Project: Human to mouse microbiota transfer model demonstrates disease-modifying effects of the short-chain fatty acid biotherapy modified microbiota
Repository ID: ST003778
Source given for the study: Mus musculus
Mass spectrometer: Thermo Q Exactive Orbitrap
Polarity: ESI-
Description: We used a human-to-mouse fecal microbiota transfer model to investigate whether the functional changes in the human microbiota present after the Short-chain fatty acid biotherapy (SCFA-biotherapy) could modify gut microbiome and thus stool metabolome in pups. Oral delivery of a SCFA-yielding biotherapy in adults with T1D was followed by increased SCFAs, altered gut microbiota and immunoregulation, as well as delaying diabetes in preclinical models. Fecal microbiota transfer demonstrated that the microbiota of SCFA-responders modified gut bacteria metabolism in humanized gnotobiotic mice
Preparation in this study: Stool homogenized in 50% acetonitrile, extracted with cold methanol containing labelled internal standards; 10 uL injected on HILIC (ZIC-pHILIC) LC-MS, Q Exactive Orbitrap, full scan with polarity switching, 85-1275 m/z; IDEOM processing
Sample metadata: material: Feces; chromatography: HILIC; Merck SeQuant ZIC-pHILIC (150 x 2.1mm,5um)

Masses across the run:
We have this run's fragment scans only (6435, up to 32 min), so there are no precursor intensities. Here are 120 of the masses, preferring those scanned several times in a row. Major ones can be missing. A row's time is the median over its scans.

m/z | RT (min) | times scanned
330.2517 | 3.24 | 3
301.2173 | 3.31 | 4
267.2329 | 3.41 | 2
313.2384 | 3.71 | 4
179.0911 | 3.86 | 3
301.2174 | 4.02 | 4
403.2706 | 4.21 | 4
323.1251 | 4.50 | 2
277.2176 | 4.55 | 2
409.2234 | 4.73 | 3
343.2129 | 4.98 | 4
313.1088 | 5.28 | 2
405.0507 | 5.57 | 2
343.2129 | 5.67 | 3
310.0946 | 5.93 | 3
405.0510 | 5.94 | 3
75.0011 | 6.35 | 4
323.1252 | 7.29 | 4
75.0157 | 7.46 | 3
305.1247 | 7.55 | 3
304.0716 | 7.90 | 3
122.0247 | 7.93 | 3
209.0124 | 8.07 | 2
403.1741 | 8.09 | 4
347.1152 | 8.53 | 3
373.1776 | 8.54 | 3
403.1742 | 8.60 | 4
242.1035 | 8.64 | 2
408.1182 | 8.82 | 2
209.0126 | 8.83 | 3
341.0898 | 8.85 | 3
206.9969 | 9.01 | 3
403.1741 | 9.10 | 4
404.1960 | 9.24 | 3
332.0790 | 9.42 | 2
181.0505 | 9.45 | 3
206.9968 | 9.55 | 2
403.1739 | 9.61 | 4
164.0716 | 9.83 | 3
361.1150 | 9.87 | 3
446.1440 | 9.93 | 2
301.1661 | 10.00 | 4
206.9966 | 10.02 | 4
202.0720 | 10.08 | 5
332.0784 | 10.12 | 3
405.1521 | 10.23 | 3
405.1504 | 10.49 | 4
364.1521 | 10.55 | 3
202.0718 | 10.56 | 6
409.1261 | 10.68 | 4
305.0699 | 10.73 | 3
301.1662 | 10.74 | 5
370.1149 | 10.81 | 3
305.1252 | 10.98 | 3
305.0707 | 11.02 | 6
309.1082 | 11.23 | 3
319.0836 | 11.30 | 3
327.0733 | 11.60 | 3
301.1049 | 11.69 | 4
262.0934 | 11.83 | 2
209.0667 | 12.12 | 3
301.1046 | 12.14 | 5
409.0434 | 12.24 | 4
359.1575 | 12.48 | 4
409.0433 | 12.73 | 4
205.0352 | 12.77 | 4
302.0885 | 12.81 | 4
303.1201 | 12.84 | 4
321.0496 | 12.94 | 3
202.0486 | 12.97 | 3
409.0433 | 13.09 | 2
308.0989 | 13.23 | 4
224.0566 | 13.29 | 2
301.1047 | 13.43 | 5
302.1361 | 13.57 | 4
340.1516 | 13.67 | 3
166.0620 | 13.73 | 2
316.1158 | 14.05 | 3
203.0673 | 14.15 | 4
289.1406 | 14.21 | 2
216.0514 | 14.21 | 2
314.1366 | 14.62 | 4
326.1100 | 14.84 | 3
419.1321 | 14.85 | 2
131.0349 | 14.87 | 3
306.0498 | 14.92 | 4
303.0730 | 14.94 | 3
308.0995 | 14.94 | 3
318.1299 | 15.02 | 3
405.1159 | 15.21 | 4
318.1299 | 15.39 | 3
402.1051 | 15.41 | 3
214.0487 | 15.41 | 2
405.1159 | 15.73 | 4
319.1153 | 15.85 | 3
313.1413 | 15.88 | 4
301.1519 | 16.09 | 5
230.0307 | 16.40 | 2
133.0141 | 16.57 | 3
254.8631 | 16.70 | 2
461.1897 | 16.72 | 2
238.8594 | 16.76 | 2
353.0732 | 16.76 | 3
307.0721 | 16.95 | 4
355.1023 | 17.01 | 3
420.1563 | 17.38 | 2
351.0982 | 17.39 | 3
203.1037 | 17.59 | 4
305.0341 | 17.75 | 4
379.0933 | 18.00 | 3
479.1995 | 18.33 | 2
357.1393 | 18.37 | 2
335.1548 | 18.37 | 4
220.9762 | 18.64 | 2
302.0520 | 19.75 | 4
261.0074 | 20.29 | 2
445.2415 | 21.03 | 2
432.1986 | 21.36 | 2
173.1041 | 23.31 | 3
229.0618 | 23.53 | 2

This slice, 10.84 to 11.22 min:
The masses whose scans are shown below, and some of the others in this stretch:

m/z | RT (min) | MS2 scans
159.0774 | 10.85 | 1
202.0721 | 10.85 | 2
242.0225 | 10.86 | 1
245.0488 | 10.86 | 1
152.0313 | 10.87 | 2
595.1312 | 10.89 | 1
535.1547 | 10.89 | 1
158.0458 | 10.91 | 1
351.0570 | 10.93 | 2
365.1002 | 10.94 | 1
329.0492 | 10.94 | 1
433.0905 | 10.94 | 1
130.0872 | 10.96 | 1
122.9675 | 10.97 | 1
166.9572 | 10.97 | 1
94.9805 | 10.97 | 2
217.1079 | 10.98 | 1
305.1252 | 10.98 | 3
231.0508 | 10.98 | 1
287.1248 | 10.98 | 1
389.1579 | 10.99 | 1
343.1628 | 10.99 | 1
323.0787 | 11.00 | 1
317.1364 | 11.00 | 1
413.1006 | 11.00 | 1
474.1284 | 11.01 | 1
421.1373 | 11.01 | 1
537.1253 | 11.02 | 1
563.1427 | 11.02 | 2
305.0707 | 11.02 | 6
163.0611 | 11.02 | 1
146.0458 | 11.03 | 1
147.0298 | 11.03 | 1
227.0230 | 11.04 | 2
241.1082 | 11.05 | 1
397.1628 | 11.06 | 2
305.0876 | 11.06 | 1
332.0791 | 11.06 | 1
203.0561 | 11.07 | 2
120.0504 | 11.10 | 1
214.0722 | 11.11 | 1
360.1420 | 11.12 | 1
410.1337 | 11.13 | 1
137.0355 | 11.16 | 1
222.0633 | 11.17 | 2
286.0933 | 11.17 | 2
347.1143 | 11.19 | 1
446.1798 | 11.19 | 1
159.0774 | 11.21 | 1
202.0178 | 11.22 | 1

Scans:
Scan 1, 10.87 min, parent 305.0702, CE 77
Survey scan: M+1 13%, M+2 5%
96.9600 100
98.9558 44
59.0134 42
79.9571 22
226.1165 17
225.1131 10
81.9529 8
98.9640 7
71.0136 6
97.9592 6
Ion formula probably C12H17O7S-. This ion alone may not settle the call.
Peak formulas, by exact mass:
  59.0134: C2H3O2-
  71.0136: C3H3O2-
  96.9600: HO4S-
  225.1131: C12H17O4- (SO3 lost)

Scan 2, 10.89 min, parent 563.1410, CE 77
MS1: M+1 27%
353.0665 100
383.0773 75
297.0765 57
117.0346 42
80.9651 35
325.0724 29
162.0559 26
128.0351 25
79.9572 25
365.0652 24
[M-H]- of C26H28O14. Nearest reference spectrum Schaftoside, O=c1cc(-c2ccc(O)cc2)oc2c(C3OCC(O)C(O)C3O)c(O)c(C3OC(CO)C(O)C(O)C3O)c(O)c12; the fit is partial, so an isomer is as likely. The isomer Isoschaftoside (O=c1cc(-c2ccc(O)cc2)oc2c(C3OC(CO)C(O)C(O)C3O)c(O)c(C3OCC(O)C(O)C3O)c(O)c12) fits about as well. Belongs to Flavonoids.
Peak formulas, by exact mass:
  117.0346: C8H5O-
  297.0765: C17H13O5-
  325.0724: C18H13O6-
  353.0665: C19H13O7-
  365.0652: C20H13O7-
  383.0773: C20H15O8-

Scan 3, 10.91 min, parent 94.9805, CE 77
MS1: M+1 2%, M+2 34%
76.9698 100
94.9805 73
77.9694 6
Reads as inorganic or metal-containing ion. A better scan would help confirm this.

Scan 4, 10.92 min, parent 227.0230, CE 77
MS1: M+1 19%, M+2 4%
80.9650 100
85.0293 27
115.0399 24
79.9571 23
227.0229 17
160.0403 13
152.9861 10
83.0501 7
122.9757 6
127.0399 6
The ion is C6H11O7S-.
Peak formulas, by exact mass:
  80.9650: HO3S-
  83.0501: C5H7O-
  85.0293: C4H5O2-
  115.0399: C5H7O3-
  122.9757: C2H3O4S-
  127.0399: C6H7O3-
  152.9861: C3H5O5S- (C3H6O2 lost)
  227.0229: C6H11O7S- (precursor)

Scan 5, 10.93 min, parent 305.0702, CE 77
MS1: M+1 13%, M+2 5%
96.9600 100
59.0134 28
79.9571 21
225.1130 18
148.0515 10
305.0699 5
Ion C12H17O7S-, likely [M-H]- of C12H18O7S; structure open.
Peak formulas, by exact mass:
  59.0134: C2H3O2-
  96.9600: HO4S-
  225.1130: C12H17O4- (SO3 lost)
  305.0699: C12H17O7S- (precursor)

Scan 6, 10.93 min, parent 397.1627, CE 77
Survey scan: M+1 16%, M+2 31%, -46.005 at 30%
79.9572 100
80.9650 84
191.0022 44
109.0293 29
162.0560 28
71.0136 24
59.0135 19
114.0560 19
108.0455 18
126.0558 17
Small ions: 126.0558 C6H8NO2-, 114.0560 C5H8NO2-, 109.0293 C6H5O2-, 108.0455 C6H6NO-, 71.0136 C3H3O2-, 59.0135 C2H3O2-. Formula: undetermined. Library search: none.

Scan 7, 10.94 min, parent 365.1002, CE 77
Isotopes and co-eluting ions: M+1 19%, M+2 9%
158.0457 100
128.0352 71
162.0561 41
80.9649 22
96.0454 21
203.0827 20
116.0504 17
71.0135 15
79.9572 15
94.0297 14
Small ions: 158.0457 C6H8NO4-, 128.0352 C5H6NO3-, 116.0504 C8H6N-, 96.0454 C5H6NO-, 94.0297 C5H4NO-, 71.0135 C3H3O2-. Candidate ion formulas, none certain: C16H17N2O8-, score 0.09. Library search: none.

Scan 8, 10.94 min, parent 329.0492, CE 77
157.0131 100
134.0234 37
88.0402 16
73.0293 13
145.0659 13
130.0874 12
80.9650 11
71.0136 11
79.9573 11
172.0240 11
Small ions: 88.0402 C3H6NO2-, 73.0293 C3H5O2-, 71.0136 C3H3O2-. Formula: undetermined. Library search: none. The spectrum may be mixed.

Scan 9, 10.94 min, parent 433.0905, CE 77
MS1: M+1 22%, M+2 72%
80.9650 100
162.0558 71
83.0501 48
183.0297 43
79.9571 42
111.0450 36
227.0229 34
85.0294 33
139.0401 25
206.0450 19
Small ions: 139.0401 C7H7O3-, 111.0450 C6H7O2-, 85.0294 C4H5O2-, 83.0501 C5H7O-. Candidate ion formulas, none certain: C16H21N2O10S-, score 0.14. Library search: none.

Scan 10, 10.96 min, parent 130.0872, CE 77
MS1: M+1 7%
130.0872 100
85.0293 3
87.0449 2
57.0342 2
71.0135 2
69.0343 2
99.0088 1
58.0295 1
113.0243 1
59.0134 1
Ion formula probably C6H12NO2-. The call may need more than this one scan.
Peak formulas, by exact mass:
  57.0342: C3H5O- (C3H7NO lost)
  58.0295: C2H4NO- (C4H8O lost)
  59.0134: C2H3O2- (C4H9N lost)
  69.0343: C4H5O- (C2H7NO lost)
  71.0135: C3H3O2- (C3H9N lost)
  85.0293: C4H5O2- (C2H7N lost)
  87.0449: C4H7O2- (C2H5N lost)
  130.0872: C6H12NO2- (precursor)

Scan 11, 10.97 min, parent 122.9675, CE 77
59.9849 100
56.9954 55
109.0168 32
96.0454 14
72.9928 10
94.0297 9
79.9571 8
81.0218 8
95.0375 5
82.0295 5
Formula: undetermined. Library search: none.

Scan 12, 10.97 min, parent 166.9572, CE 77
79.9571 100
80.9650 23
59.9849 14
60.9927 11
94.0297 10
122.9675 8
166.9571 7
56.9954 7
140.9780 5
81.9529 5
Reads as inorganic or metal-containing ion.

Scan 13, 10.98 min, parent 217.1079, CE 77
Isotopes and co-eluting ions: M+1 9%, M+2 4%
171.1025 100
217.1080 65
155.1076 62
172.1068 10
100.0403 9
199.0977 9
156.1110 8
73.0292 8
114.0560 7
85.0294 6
The ion is C10H17O5-.
Peak formulas, by exact mass:
  73.0292: C3H5O2-
  85.0294: C4H5O2-
  155.1076: C9H15O2- (CH2O3 lost)
  171.1025: C9H15O3- (CH2O2 lost)
  199.0977: C10H15O4- (H2O lost)
  217.1080: C10H17O5- (precursor)

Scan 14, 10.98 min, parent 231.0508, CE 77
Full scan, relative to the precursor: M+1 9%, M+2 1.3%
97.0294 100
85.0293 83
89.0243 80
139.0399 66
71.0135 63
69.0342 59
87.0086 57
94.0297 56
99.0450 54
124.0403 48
Ion C9H11O7-, likely [M-H]- of C9H12O7; structure open.
Peak formulas, by exact mass:
  69.0342: C4H5O-
  71.0135: C3H3O2-
  85.0293: C4H5O2-
  87.0086: C3H3O3-
  89.0243: C3H5O3-
  97.0294: C5H5O2-
  99.0450: C5H7O2-
  139.0399: C7H7O3- (C2H4O4 lost)

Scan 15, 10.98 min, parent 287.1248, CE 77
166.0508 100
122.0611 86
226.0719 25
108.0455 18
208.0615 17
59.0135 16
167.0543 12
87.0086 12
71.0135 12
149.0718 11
Ion formula probably C12H19N2O6-. The spectrum may be mixed.
Peak formulas, by exact mass:
  59.0135: C2H3O2-
  71.0135: C3H3O2-
  87.0086: C3H3O3-
  108.0455: C6H6NO-
  122.0611: C7H8NO-
  149.0718: C8H9N2O-
  166.0508: C8H8NO3-
  208.0615: C10H10NO4-
  226.0719: C10H12NO5- (C2H7NO lost)

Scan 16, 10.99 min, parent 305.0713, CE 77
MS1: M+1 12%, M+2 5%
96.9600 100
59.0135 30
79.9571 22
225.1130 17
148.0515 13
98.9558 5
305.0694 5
Ion C12H17O7S-, likely [M-H]- of C12H18O7S; structure open.
Peak formulas, by exact mass:
  59.0135: C2H3O2-
  96.9600: HO4S-
  225.1130: C12H17O4- (SO3 lost)
  305.0694: C12H17O7S- (precursor)

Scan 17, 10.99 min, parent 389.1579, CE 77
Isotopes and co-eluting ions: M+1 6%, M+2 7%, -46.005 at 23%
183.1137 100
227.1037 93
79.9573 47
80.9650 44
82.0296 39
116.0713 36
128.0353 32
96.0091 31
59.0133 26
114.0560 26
Small ions: 128.0353 C5H6NO3-, 116.0713 C5H10NO2-, 114.0560 C5H8NO2-, 96.0091 C4H2NO2-, 82.0296 C4H4NO-, 59.0133 C2H3O2-. Candidate ion formulas, none certain: C17H29N2O4S2-, score 0.35. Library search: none.

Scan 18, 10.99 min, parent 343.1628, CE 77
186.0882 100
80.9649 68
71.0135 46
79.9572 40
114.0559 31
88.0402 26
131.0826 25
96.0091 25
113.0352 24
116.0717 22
Small ions: 131.0826 C5H11N2O2-, 116.0717 C5H10NO2-, 114.0559 C5H8NO2-, 113.0352 C4H5N2O2-, 96.0091 C4H2NO2-, 88.0402 C3H6NO2-, 71.0135 C3H3O2-. Formula: undetermined. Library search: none. The spectrum may be mixed.

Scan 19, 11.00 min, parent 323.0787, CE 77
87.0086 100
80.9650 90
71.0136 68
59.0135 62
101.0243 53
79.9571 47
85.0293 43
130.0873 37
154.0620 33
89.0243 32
Small ions: 154.0620 C6H8N3O2-, 130.0873 C6H12NO2-, 101.0243 C4H5O3-, 89.0243 C3H5O3-, 87.0086 C3H3O3-, 85.0293 C4H5O2-, 71.0136 C3H3O2-, 59.0135 C2H3O2-. Possible markers: 89.0243 (lactate). Formula: undetermined. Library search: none. The spectrum may be mixed.

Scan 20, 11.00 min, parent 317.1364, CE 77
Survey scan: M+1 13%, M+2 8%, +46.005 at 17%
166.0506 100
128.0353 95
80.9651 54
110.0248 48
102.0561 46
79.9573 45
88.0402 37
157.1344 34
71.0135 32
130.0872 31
Small ions: 157.1344 C8H17N2O-, 130.0872 C6H12NO2-, 128.0353 C5H6NO3-, 110.0248 C5H4NO2-, 102.0561 C4H8NO2-, 88.0402 C3H6NO2-, 71.0135 C3H3O2-. Formula: undetermined. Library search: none.

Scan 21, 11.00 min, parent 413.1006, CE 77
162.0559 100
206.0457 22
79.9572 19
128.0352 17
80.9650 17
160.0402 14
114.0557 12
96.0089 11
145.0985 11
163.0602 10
Small ions: 145.0985 C6H13N2O2-, 128.0352 C5H6NO3-, 114.0557 C5H8NO2-, 96.0089 C4H2NO2-. Formula: undetermined. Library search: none. The spectrum may be mixed.

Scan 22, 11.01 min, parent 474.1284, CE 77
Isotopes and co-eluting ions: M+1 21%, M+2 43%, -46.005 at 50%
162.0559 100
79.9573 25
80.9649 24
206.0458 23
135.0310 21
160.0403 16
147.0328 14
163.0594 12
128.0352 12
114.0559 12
Small ions: 135.0310 C5H3N4O-, 128.0352 C5H6NO3-, 114.0559 C5H8NO2-. Formula: undetermined. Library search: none.

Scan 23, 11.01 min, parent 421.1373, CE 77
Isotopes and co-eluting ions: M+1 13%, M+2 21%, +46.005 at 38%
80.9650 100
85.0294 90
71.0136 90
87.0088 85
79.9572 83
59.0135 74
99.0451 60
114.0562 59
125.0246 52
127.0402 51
Candidate ion formulas, none certain: C19H25N4O3S2-, score 0.65. If right, neutral C19H26N4O3S2, [M-H]-. If C19H25N4O3S2-: assigned ions: 127.0402 C6H7O3-, 125.0246 C6H5O3-, 114.0562 C5H8NO2-, 99.0451 C5H7O2-, 87.0088 C3H3O3-, 85.0294 C4H5O2-, 80.9650 HO3S-, 71.0136 C3H3O2-, 59.0135 C2H3O2-. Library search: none.

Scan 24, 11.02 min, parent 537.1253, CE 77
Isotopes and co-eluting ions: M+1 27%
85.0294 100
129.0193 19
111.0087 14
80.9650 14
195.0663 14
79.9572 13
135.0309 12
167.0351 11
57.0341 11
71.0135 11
Small ions: 135.0309 C5H3N4O-, 129.0193 C5H5O4-, 111.0087 C5H3O3-, 85.0294 C4H5O2-, 71.0135 C3H3O2-, 57.0341 C3H5O-. Formula: undetermined. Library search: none.

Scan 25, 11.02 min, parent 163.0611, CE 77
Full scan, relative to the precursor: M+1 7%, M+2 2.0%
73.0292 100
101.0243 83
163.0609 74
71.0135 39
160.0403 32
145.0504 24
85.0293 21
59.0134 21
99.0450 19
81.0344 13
The ion is C6H11O5-.
Peak formulas, by exact mass:
  59.0134: C2H3O2-
  71.0135: C3H3O2- (C3H8O3 lost)
  73.0292: C3H5O2- (C3H6O3 lost)
  81.0344: C5H5O-
  85.0293: C4H5O2- (C2H6O3 lost)
  99.0450: C5H7O2- (CH2O2 + H2O lost)
  101.0243: C4H5O3- (C2H6O2 lost)
  145.0504: C6H9O4- (H2O lost)
  163.0609: C6H11O5- (precursor)

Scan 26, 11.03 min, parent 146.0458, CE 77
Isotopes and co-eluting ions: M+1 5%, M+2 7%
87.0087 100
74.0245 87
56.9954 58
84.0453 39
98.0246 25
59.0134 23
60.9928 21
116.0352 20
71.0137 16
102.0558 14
The ion is C5H8NO4-.
Peak formulas, by exact mass:
  59.0134: C2H3O2- (C3H5NO2 lost)
  60.9928: CHO3- (C4H7NO lost)
  71.0137: C3H3O2- (C2H5NO2 lost)
  74.0245: C2H4NO2- (C3H4O2 lost)
  84.0453: C4H6NO- (CH2O3 lost)
  87.0087: C3H3O3- (C2H5NO lost)
  98.0246: C4H4NO2- (CH4O2 lost)
  102.0558: C4H8NO2- (CO2 lost)
  116.0352: C4H6NO3- (CH2O lost)

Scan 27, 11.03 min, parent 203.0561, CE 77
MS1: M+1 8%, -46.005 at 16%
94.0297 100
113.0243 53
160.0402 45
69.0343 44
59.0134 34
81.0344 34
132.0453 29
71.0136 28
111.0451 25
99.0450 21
The ion is C8H11O6-.
Peak formulas, by exact mass:
  59.0134: C2H3O2-
  69.0343: C4H5O-
  71.0136: C3H3O2-
  81.0344: C5H5O-
  99.0450: C5H7O2-
  111.0451: C6H7O2- (C2H4O4 lost)
  113.0243: C5H5O3- (C3H6O3 lost)

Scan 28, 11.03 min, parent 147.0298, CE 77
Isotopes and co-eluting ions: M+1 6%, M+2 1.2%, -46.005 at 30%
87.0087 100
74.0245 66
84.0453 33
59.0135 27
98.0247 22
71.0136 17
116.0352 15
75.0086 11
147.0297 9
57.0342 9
The ion is C5H7O5-. May be an in-source fragment.
Peak formulas, by exact mass:
  57.0342: C3H5O- (C2H2O4 lost)
  59.0135: C2H3O2- (C3H4O3 lost)
  71.0136: C3H3O2- (C2H4O3 lost)
  75.0086: C2H3O3- (C3H4O2 lost)
  87.0087: C3H3O3- (C2H4O2 lost)
  147.0297: C5H7O5- (precursor)

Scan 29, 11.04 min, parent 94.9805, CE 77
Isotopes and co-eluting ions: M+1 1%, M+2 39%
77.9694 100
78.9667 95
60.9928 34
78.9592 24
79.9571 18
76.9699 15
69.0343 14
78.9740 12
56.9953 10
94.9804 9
Reads as inorganic or metal-containing ion.

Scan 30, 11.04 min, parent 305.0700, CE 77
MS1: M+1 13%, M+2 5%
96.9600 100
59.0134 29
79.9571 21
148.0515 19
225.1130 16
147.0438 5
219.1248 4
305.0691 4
Ion C12H17O7S-, likely [M-H]- of C12H18O7S; structure open.
Peak formulas, by exact mass:
  59.0134: C2H3O2-
  96.9600: HO4S-
  225.1130: C12H17O4- (SO3 lost)
  305.0691: C12H17O7S- (precursor)

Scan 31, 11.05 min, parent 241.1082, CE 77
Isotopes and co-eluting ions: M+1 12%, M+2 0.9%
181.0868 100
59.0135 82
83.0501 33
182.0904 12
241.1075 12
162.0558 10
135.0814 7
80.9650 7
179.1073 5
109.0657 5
The ion is C12H17O5-.
Peak formulas, by exact mass:
  59.0135: C2H3O2-
  83.0501: C5H7O-
  109.0657: C7H9O-
  135.0814: C9H11O-
  179.1073: C11H15O2- (CH2O3 lost)
  181.0868: C10H13O3- (C2H4O2 lost)
  241.1075: C12H17O5- (precursor)

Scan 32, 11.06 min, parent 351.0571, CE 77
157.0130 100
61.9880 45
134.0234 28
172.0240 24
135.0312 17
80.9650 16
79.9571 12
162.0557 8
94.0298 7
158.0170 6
Small ions: 135.0312 C5H3N4O-, 94.0298 C5H4NO-. Formula: undetermined. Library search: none. The spectrum may be mixed.

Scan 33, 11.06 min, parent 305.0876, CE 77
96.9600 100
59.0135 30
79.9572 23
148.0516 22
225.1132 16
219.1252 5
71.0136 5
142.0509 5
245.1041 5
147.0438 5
Small ions: 59.0135 C2H3O2-. Candidate ion formulas, none certain: C13H21O4S2-, score 0.08. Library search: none. The spectrum may be mixed.

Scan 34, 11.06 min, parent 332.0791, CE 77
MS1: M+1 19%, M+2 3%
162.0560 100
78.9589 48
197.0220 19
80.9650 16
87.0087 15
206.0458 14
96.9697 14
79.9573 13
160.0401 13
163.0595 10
Small ions: 87.0087 C3H3O3-. Formula: undetermined. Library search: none.

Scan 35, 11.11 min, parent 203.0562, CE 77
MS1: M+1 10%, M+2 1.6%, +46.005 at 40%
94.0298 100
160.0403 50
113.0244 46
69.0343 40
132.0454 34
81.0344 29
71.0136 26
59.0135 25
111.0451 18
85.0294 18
Ion C8H11O6-, likely [M-H]- of C8H12O6; structure open.
Peak formulas, by exact mass:
  59.0135: C2H3O2-
  69.0343: C4H5O-
  71.0136: C3H3O2-
  81.0344: C5H5O-
  85.0294: C4H5O2-
  111.0451: C6H7O2- (C2H4O4 lost)
  113.0244: C5H5O3- (C3H6O3 lost)

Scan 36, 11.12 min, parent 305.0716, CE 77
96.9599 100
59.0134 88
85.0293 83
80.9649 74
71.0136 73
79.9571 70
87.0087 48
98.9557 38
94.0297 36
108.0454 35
Small ions: 108.0454 C6H6NO-, 94.0297 C5H4NO-, 87.0087 C3H3O3-, 85.0293 C4H5O2-, 71.0136 C3H3O2-, 59.0134 C2H3O2-. Formula: undetermined. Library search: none. The spectrum may be mixed.

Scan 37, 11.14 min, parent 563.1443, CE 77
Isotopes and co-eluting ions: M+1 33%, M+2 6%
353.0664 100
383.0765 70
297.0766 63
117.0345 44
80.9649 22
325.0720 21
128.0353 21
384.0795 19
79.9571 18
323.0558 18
Small ions: 128.0353 C5H6NO3-. Formula: undetermined. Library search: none.

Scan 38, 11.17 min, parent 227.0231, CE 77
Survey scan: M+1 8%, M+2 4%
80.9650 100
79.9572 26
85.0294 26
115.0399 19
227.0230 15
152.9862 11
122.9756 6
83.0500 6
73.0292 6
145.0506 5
The ion is C6H11O7S-.
Peak formulas, by exact mass:
  73.0292: C3H5O2-
  80.9650: HO3S-
  83.0500: C5H7O-
  85.0294: C4H5O2-
  115.0399: C5H7O3-
  122.9756: C2H3O4S-
  145.0506: C6H9O4- (H2O3S lost)
  152.9862: C3H5O5S- (C3H6O2 lost)
  227.0230: C6H11O7S- (precursor)

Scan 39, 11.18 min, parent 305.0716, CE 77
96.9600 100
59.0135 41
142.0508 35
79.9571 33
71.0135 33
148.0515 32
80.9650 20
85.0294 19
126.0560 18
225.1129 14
Small ions: 126.0560 C6H8NO2-, 85.0294 C4H5O2-, 71.0135 C3H3O2-, 59.0135 C2H3O2-. Formula: undetermined. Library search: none. The spectrum may be mixed.

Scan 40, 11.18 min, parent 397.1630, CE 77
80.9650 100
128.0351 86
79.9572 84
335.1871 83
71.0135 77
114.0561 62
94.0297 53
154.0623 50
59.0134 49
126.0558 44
Small ions: 154.0623 C6H8N3O2-, 128.0351 C5H6NO3-, 126.0558 C6H8NO2-, 114.0561 C5H8NO2-, 94.0297 C5H4NO-, 71.0135 C3H3O2-, 59.0134 C2H3O2-. Formula: undetermined. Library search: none. The spectrum may be mixed.

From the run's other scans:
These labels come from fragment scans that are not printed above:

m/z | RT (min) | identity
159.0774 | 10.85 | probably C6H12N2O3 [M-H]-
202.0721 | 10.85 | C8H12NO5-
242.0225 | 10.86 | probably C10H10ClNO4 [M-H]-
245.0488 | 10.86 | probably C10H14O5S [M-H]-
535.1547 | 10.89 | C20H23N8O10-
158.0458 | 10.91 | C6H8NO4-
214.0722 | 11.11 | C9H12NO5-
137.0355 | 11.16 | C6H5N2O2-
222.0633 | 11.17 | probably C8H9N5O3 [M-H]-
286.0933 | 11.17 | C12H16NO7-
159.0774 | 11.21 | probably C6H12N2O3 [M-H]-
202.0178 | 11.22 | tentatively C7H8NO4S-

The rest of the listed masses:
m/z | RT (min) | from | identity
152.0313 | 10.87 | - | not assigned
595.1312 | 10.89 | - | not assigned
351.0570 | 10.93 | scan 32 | not assigned
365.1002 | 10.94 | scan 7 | not assigned
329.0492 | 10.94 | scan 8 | not assigned
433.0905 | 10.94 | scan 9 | not assigned
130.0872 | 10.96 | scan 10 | tentatively C6H12NO2-
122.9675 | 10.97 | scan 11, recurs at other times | not assigned (perhaps background, or a peak's tail)
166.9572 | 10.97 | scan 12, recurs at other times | probably an inorganic or metal-containing ion (perhaps background, or a peak's tail)
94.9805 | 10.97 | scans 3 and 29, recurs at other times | probably an inorganic or metal-containing ion (perhaps background, or a peak's tail)
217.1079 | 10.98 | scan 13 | C10H17O5-
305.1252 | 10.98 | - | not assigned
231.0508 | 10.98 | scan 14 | probably C9H12O7 [M-H]-
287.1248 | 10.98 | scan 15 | tentatively C12H19N2O6- (the spectrum may be mixed)
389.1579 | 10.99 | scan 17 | not assigned
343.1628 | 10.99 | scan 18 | not assigned
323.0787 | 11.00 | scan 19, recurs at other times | not assigned (perhaps background, or a peak's tail)
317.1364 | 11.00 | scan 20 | not assigned
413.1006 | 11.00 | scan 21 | not assigned
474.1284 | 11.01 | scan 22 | not assigned
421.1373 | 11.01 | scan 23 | not assigned
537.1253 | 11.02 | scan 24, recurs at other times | not assigned (perhaps background, or a peak's tail)
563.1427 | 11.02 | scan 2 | tentatively Schaftoside or an isomer, C26H28O14 [M-H]-
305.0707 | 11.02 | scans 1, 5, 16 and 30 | probably C12H18O7S [M-H]-
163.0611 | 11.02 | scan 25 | C6H11O5-
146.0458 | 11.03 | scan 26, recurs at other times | C5H8NO4- (perhaps background, or a peak's tail)
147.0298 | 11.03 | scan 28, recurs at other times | C5H7O5- (perhaps background, or a peak's tail)
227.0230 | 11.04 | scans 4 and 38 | C6H11O7S-
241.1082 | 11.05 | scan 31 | C12H17O5-
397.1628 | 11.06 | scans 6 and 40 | not assigned
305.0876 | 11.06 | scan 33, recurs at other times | not assigned (perhaps background, or a peak's tail)
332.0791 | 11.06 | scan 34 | not assigned
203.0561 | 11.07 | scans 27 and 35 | probably C8H12O6 [M-H]-
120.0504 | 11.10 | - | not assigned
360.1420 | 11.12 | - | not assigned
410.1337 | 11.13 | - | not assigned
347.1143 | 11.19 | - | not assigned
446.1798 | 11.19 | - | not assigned